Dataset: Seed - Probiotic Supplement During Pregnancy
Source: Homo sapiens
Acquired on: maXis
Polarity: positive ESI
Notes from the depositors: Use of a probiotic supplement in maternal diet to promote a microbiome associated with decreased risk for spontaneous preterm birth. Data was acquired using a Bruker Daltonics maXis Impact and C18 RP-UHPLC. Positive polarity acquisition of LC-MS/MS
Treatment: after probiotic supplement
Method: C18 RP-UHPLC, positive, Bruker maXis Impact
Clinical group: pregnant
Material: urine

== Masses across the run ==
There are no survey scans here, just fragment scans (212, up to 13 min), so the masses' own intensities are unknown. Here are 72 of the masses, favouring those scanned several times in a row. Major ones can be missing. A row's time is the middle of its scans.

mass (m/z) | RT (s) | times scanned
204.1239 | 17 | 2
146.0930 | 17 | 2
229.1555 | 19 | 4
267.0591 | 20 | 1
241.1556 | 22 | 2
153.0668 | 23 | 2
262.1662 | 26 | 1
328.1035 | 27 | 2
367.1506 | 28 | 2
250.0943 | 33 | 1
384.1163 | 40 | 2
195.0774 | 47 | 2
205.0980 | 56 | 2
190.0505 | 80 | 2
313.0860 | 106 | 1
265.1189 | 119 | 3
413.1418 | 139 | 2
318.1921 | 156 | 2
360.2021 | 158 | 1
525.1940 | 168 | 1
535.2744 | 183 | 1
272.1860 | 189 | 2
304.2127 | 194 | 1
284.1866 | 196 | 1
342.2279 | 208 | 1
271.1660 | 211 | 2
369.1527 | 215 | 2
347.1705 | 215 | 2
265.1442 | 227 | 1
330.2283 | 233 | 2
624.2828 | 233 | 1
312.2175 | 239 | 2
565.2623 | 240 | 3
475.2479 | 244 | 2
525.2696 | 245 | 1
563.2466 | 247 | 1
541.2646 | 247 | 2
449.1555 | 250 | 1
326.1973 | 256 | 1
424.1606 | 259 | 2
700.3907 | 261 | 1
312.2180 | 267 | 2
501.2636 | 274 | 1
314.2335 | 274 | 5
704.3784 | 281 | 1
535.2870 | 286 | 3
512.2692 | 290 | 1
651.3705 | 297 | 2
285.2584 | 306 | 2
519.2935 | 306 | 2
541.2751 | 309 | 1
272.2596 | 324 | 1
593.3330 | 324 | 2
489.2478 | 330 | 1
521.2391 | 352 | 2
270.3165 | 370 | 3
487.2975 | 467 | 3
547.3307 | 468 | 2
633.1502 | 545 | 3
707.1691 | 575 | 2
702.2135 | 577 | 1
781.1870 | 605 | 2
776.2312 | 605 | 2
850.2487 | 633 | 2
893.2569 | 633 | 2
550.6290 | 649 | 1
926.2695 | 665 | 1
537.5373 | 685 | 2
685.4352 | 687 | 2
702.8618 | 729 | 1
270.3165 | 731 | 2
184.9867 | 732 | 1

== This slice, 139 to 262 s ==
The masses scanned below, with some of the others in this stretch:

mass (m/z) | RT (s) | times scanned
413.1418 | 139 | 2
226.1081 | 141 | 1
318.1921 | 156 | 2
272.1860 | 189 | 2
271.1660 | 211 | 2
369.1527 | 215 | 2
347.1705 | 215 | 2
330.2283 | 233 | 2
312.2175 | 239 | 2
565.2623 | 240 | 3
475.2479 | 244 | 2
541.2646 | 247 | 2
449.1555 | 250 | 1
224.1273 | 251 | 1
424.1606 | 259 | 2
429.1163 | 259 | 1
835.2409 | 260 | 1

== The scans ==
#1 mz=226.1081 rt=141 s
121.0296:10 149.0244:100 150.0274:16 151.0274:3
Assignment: Ion C11H16NO4+, likely [M+NH4]+ of C11H12O4; structure open. Likely class: Benzene and substituted derivatives.
Fragment ions:
  121.0296 C7H5O2+
  149.0244 C8H5O3+
Structure candidates for C11H12O4 [M+NH4]+, most likely first:
  2-propoxycarbonylbenzoic acid, CCCOC(=O)c1ccccc1C(=O)O (0.12)
  something else (0.88)

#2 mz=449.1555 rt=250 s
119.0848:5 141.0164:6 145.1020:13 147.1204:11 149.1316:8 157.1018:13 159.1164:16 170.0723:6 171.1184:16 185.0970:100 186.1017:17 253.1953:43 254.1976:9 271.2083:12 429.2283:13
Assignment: Small ions: 171.1184 C13H15+, 157.1018 C12H13+, 145.1020 C11H13+.

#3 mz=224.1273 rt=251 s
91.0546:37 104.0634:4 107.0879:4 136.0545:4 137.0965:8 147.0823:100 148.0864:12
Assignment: Best ion formula, uncertain: C10H19NNaO3+. Another ion of the same compound would help confirm this.
Fragment ions:
  91.0546 C7H7+
  137.0965 C9H13O+
  147.0823 C10H11O+

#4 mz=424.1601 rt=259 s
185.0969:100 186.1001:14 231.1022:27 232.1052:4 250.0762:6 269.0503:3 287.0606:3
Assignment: Tentatively Naproxen Glucuronide, COc1ccc2cc(C(C)C(=O)OC3OC(C(=O)O)C(O)C(O)C3O)ccc2c1 or a related isomer (C20H22O9, [M+NH4]+).
Fragment ions:
  185.0969 C13H13O+
  231.1022 C14H15O3+

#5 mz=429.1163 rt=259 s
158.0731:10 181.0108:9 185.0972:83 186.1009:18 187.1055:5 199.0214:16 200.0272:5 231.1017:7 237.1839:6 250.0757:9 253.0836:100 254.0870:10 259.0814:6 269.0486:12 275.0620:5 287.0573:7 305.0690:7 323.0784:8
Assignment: Comes out with scan 4, and together they fit one molecule, C20H22O9, as [M+NH4]+ there and [M+Na]+ here. The ion is then C20H22NaO9+.
Fragment ions:
  158.0731 C11H10O+•
  181.0108 C6H6NaO5+
  185.0972 C13H13O+
  199.0214 C6H8NaO6+
  253.0836 C14H14NaO3+
  287.0573 C15H11O6+
  305.0690 C15H13O7+
  323.0784 C15H15O8+

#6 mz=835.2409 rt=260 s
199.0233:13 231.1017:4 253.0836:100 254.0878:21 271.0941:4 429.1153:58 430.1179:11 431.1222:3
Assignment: Comes out with scan 4, and the two masses fit one molecule, C20H22O9, as [M+NH4]+ there and [2M+Na]+ here. That would make the ion C40H44NaO18+.
Fragment ions:
  199.0233 C6H8NaO6+
  253.0836 C14H14NaO3+
  429.1153 C29H17O4+

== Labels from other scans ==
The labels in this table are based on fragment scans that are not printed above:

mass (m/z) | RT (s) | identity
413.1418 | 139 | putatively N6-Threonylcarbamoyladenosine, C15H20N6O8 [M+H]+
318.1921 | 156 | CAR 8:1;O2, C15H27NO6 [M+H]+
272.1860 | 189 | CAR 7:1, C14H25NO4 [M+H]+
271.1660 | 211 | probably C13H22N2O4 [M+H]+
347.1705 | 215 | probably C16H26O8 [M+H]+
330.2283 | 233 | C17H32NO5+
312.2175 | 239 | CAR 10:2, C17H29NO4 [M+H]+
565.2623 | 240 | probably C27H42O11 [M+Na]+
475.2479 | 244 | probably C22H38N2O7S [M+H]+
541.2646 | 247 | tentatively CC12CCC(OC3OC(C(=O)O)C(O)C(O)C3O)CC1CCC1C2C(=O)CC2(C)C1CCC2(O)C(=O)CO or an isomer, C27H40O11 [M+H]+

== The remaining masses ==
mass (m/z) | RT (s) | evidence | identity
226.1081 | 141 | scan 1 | probably C11H12O4 [M+NH4]+
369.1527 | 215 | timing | probably [M+Na]+ of the molecule that gives 347.1705 (C16H26O8)
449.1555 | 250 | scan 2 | unknown
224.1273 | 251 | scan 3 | tentatively C10H19NNaO3+
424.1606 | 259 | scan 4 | tentatively Naproxen Glucuronide or an isomer, C20H22O9 [M+NH4]+
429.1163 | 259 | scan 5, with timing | probably [M+Na]+ of the molecule that gives 424.1606 (tentatively Naproxen Glucuronide or an isomer)
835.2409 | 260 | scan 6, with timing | probably [2M+Na]+ of the molecule that gives 424.1606 (tentatively Naproxen Glucuronide or an isomer)

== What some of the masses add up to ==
- At 215 s, 2 masses probably come from one molecule, C16H26O8: 347.1705 [M+H]+ and 369.1527 [M+Na]+.
- At 259 s, 3 masses probably come from one molecule, tentatively Naproxen Glucuronide or an isomer (C20H22O9): 424.1606 [M+NH4]+, 429.1163 [M+Na]+ and 835.2409 [2M+Na]+.